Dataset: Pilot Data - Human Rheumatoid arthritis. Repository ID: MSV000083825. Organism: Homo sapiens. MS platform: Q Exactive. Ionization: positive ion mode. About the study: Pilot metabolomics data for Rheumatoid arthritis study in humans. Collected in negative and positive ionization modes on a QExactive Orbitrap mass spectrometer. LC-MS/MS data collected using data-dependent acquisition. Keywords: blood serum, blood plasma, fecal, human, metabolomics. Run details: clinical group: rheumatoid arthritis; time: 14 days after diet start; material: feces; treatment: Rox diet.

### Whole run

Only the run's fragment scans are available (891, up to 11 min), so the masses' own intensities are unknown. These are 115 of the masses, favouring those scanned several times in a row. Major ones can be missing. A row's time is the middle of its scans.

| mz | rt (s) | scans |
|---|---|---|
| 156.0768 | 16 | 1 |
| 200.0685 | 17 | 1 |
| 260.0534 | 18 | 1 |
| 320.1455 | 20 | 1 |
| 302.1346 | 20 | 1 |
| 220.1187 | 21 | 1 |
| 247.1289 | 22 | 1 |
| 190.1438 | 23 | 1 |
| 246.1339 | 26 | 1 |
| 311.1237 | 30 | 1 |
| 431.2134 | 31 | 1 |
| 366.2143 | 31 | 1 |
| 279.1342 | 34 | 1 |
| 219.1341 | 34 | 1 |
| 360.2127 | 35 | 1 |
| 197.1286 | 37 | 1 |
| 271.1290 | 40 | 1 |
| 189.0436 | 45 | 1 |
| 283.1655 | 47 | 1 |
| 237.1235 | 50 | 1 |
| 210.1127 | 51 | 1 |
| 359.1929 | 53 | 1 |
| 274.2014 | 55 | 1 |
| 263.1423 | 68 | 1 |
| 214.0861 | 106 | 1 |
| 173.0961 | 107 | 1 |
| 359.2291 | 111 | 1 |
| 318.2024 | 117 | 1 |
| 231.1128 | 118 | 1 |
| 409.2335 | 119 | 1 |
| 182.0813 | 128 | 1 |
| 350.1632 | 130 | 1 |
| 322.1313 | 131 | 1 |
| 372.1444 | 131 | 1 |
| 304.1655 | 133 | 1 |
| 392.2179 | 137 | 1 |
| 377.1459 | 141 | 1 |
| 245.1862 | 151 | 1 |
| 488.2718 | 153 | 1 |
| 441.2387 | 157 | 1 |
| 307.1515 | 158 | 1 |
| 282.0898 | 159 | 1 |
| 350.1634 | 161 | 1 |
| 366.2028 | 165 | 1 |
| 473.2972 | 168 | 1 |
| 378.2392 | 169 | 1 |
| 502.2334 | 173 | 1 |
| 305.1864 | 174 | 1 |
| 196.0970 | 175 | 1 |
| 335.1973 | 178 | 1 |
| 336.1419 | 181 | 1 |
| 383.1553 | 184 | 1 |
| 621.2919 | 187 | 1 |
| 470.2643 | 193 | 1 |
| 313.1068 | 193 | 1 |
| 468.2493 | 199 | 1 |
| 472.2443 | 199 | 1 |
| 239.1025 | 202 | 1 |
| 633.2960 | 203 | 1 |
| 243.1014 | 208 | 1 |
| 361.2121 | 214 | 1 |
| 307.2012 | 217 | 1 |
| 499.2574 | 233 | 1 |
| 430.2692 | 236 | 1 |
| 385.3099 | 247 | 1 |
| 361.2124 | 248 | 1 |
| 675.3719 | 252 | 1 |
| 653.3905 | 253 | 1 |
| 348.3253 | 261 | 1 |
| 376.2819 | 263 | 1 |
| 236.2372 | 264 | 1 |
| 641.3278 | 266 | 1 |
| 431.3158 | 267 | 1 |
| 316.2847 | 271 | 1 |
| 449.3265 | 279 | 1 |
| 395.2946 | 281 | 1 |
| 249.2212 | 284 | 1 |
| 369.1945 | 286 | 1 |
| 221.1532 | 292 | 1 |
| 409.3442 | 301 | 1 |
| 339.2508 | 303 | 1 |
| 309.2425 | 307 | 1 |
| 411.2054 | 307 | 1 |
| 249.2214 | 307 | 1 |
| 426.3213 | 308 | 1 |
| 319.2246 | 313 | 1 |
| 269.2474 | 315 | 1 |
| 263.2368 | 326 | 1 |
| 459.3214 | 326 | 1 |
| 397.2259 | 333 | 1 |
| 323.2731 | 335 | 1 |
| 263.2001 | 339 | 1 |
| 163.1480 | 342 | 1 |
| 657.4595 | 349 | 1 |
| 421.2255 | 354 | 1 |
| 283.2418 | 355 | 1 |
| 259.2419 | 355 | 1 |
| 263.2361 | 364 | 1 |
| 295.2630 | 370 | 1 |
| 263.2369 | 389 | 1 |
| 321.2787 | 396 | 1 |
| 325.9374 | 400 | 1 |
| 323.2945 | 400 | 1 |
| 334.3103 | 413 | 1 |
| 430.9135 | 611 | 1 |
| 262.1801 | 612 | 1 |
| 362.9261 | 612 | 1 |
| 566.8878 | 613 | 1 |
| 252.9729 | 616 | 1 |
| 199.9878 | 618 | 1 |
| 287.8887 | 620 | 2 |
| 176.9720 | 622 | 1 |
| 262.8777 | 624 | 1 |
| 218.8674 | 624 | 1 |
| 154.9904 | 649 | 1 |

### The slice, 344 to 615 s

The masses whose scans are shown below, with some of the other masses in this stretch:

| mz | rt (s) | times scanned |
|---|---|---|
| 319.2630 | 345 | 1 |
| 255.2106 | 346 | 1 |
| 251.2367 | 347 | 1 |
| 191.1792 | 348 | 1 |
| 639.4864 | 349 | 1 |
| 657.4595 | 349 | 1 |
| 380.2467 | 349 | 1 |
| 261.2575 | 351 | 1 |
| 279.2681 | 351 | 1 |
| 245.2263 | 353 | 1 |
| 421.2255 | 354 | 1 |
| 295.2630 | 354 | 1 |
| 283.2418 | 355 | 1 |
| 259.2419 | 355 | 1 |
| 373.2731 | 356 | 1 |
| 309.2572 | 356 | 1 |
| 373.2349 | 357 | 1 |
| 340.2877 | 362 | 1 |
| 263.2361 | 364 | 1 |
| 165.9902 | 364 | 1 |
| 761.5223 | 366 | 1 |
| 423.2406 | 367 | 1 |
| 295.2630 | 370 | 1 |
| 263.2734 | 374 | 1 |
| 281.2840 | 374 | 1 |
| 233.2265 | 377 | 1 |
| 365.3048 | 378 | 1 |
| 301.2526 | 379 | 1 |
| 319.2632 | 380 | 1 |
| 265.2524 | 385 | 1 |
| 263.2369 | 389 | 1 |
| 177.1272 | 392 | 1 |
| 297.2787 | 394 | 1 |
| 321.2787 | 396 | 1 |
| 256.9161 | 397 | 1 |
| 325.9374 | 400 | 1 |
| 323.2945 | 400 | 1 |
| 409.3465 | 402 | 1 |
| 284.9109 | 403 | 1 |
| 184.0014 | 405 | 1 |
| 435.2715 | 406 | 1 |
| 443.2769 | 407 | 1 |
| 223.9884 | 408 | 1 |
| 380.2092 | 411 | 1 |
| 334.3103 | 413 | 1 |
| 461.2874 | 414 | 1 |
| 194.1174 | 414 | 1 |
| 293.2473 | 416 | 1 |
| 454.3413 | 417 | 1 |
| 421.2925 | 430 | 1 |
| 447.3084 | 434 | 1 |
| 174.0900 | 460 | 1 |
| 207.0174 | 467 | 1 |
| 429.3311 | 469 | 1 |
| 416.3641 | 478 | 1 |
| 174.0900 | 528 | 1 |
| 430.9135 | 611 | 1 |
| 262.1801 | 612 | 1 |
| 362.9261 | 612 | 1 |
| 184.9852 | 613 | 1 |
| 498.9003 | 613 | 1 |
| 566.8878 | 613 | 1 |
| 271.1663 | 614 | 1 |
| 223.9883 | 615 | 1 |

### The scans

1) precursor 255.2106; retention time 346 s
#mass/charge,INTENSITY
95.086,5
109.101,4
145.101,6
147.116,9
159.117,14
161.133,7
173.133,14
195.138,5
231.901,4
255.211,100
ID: Tentatively androst-5-en-3beta,17beta-diol, CC12CCC(O)CC1=CCC1C2CCC2(C)C(O)CCC12 or a related isomer (C19H30O2, [M+H-2H2O]+). Confidence 0.53.
Peak formulas, by exact mass:
95.086 C7H11+ (loss of C12H16)
109.101 C8H13+ (loss of C11H14)
145.101 C11H13+ (loss of C8H14)
147.116 C11H15+ (loss of C8H12)
159.117 C12H15+ (loss of C7H12)
161.133 C12H17+ (loss of C7H10)
173.133 C13H17+ (loss of C6H10)
255.211 C19H27+ precursor
Chance of each structure for C19H30O2 [M+H-2H2O]+:
androst-5-en-3beta,17beta-diol, CC12CCC(O)CC1=CCC1C2CCC2(C)C(O)CCC12: 0.19
CC12C=CCC1C1C(O)CC3CC(O)CCC3(C)C1CC2: 0.13
Cetadiol, CC12CCC3C(CC=C4CC(O)CCC43C)C1CC(O)C2: 0.05
other: 0.63

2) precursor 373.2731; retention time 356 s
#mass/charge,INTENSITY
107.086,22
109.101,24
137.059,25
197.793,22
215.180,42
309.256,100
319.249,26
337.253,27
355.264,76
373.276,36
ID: Likely formula C24H36O3 ([M+H]+, ion C24H37O3+). Confidence 0.81.
Peak formulas, by exact mass:
107.086 C8H11+
109.101 C8H13+
137.059 C8H9O2+
215.180 C16H23+ (loss of C8H14O3)
337.253 C24H33O+ (loss of 2 H2O)
355.264 C24H35O2+ (loss of H2O)
373.276 C24H37O3+ precursor

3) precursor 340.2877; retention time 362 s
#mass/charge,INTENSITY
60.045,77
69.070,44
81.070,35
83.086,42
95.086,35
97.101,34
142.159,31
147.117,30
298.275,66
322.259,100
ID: Small ions: 97.101 C7H13+, 95.086 C7H11+, 83.086 C6H11+, 81.070 C6H9+, 69.070 C5H9+, 60.045 C2H6NO+.

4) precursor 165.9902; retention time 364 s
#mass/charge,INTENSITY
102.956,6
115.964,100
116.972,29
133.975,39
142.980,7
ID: Likely inorganic or metal-containing ion. Confidence 0.80.

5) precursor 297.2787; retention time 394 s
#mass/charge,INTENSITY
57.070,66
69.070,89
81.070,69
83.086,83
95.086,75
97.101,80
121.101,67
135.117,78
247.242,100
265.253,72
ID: Tentatively the lipid FA 18:1 methyl ester (C19H36O2, [M+H]+). Confidence 0.65.
Peak formulas, by exact mass:
57.070 C4H9+
69.070 C5H9+
81.070 C6H9+
83.086 C6H11+
95.086 C7H11+
97.101 C7H13+
121.101 C9H13+
135.117 C10H15+
247.242 C18H31+
265.253 C18H33O+ (loss of CH4O)

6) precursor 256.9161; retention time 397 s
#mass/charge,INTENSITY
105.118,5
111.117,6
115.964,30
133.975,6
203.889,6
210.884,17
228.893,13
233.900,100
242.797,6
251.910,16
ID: Likely inorganic or metal-containing ion. Confidence 0.80.

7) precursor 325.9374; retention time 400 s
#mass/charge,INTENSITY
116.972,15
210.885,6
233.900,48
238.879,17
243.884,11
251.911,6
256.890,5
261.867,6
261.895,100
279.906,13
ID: Likely inorganic or metal-containing ion. Confidence 0.80.

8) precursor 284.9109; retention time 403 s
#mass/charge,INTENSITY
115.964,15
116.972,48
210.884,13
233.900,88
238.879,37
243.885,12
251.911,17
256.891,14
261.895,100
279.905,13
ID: Likely inorganic or metal-containing ion. Confidence 0.80.

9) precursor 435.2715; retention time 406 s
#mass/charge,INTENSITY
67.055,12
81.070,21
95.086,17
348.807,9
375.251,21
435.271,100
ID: Ion formula probably C23H40NaO6+. Confidence 0.85.
Peak formulas, by exact mass:
67.055 C5H7+
81.070 C6H9+
95.086 C7H11+
375.251 C21H36NaO4+ (loss of C2H4O2)
435.271 C23H40NaO6+ precursor

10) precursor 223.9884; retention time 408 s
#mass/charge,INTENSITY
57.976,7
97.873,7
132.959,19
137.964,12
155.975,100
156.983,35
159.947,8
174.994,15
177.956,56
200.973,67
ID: Likely inorganic or metal-containing ion. Confidence 0.80.

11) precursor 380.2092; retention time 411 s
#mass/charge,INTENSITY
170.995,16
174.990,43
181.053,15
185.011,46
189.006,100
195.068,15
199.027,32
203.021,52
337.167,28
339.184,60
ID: Likely metal adduct ion. Confidence 0.87.

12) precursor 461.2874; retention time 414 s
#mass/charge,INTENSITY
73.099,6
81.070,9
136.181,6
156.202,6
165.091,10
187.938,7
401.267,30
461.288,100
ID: Likely formula C25H42O6 ([M+Na]+, ion C25H42NaO6+). Confidence 0.90.
Peak formulas, by exact mass:
81.070 C6H9+
165.091 C10H13O2+
401.267 C23H38NaO4+ (loss of C2H4O2)
461.288 C25H42NaO6+ precursor

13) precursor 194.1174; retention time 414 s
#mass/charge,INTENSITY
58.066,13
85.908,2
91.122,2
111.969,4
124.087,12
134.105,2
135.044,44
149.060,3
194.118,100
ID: Tentatively (4-carboxyphenyl)methyl-trimethylazanium, C[N+](C)(C)Cc1ccc(C(=O)O)cc1 (C11H16NO2, [M]+). Confidence 0.55.
Peak formulas, by exact mass:
58.066 C3H8N+ (loss of C8H8O2)
135.044 C8H7O2+ (loss of C3H9N)
149.060 C9H9O2+ (loss of C2H7N)
194.118 C11H16NO2+ precursor
Chance of each structure for C11H16NO2 [M]+:
(4-carboxyphenyl)methyl-trimethylazanium, C[N+](C)(C)Cc1ccc(C(=O)O)cc1: 0.55
(3-carboxyphenyl)methyl-trimethylazanium, C[N+](C)(C)Cc1cccc(C(=O)O)c1: 0.06
other: 0.39

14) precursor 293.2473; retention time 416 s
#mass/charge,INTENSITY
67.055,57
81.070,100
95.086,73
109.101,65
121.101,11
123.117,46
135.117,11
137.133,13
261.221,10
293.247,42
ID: Probably FA 18:3 methyl ester, C19H32O2, as [M+H]+. Confidence 0.73.
Peak formulas, by exact mass:
67.055 C5H7+
81.070 C6H9+
95.086 C7H11+ (loss of C12H22O2)
109.101 C8H13+ (loss of C11H20O2)
121.101 C9H13+ (loss of C10H20O2)
123.117 C9H15+ (loss of C10H18O2)
135.117 C10H15+ (loss of C9H18O2)
137.133 C10H17+ (loss of C9H16O2)
261.221 C18H29O+ (loss of CH4O)
293.247 C19H33O2+ precursor

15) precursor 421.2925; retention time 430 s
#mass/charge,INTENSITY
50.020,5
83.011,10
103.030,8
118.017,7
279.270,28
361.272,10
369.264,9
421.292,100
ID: Ion formula probably C23H42NaO5+. This scan alone may not settle the call.

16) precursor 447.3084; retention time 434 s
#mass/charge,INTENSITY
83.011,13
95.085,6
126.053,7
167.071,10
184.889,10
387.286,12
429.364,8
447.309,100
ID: Ion formula probably C25H44NaO5+. Confidence 0.69.
Peak formulas, by exact mass:
83.011 C2H4NaO2+
95.085 C7H11+
167.071 C9H11O3+
387.286 C23H40NaO3+ (loss of C2H4O2)
447.309 C25H44NaO5+ precursor

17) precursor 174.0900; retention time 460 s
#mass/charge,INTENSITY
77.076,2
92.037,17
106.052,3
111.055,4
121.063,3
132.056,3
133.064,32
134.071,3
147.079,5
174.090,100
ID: Losses from the precursor: HCN to 147.079. Small ions: 134.071 C7H8N3+, 132.056 C7H6N3+.

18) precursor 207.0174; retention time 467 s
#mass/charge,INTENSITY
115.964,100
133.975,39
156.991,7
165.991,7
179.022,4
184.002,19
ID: Likely inorganic or metal-containing ion. This scan alone may not settle the call. Confidence 0.78.

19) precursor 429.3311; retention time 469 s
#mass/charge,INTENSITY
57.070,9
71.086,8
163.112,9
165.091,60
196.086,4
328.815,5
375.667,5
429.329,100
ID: Formula candidates: C23H45N2O5+ 0.30. Small ions: 163.112 C11H15O+, 71.086 C5H11+, 57.070 C4H9+.

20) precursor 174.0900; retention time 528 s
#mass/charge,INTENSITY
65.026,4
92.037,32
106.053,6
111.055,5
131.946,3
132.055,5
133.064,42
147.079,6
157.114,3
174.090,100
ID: Losses from the precursor: HCN to 147.079. Small ions: 132.055 C7H6N3+.

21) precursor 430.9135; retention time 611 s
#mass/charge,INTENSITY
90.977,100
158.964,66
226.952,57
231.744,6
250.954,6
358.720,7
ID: Likely salt cluster ion. Confidence 0.84.

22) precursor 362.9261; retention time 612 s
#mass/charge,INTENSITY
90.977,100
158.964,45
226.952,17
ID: Likely salt cluster ion. Confidence 0.80.

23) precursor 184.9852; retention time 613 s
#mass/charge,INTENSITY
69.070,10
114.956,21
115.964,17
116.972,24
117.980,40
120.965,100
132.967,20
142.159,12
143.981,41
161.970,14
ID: Not annotated.

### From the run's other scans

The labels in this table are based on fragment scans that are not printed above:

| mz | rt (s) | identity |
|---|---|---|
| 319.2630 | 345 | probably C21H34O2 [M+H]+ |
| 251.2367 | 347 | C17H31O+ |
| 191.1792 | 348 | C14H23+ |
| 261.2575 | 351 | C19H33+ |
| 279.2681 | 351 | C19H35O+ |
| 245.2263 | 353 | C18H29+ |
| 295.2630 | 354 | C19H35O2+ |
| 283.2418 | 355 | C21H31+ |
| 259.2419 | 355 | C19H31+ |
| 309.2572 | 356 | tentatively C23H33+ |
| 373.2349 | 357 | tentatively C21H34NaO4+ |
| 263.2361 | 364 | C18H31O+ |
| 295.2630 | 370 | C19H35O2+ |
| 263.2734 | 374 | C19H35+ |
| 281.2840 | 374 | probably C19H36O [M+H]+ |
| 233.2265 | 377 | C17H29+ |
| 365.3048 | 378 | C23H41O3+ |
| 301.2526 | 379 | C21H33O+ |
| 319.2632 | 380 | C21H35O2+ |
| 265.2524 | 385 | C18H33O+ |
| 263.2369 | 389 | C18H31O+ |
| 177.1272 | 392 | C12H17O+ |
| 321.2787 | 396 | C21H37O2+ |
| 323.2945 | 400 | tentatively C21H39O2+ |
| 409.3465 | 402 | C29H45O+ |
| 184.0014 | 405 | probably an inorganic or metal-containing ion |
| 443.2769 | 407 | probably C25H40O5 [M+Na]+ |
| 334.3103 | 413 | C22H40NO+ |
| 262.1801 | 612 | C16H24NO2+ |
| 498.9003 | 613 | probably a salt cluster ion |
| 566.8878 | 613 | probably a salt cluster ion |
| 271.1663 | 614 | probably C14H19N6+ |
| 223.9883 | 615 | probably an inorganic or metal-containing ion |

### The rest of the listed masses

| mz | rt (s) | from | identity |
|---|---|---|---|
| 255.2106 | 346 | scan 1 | tentatively androst-5-en-3beta,17beta-diol or an isomer, C19H30O2 [M+H-2H2O]+ |
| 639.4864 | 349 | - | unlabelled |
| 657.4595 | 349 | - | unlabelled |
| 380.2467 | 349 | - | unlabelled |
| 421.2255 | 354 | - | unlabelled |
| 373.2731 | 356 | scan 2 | probably C24H36O3 [M+H]+ |
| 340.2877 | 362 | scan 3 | unlabelled |
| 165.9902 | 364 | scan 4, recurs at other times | probably an inorganic or metal-containing ion (perhaps background, or a peak's tail) |
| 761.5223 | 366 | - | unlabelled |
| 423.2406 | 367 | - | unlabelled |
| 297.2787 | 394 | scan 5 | tentatively FA 18:1 methyl ester, C19H36O2 [M+H]+ |
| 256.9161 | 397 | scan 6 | probably an inorganic or metal-containing ion |
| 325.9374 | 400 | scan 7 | probably an inorganic or metal-containing ion |
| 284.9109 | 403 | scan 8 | probably an inorganic or metal-containing ion |
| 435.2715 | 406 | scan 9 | tentatively C23H40NaO6+ |
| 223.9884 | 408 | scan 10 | probably an inorganic or metal-containing ion |
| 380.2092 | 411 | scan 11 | probably a metal adduct ion |
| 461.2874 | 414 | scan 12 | probably C25H42O6 [M+Na]+ |
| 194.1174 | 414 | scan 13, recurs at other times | tentatively (4-carboxyphenyl)methyl-trimethylazanium, C11H16NO2 [M]+, usually a lab contaminant (perhaps background, or a peak's tail) |
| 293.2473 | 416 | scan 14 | likely FA 18:3 methyl ester, C19H32O2 [M+H]+ |
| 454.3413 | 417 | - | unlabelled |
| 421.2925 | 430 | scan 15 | tentatively C23H42NaO5+ |
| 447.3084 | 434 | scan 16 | tentatively C25H44NaO5+ |
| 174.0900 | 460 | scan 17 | unlabelled |
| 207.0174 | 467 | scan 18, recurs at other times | probably an inorganic or metal-containing ion (perhaps background, or a peak's tail) |
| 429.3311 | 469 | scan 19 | unlabelled |
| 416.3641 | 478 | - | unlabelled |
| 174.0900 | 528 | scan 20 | unlabelled |
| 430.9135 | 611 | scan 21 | probably a salt cluster ion |
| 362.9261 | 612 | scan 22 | probably a salt cluster ion |
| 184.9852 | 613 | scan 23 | unlabelled |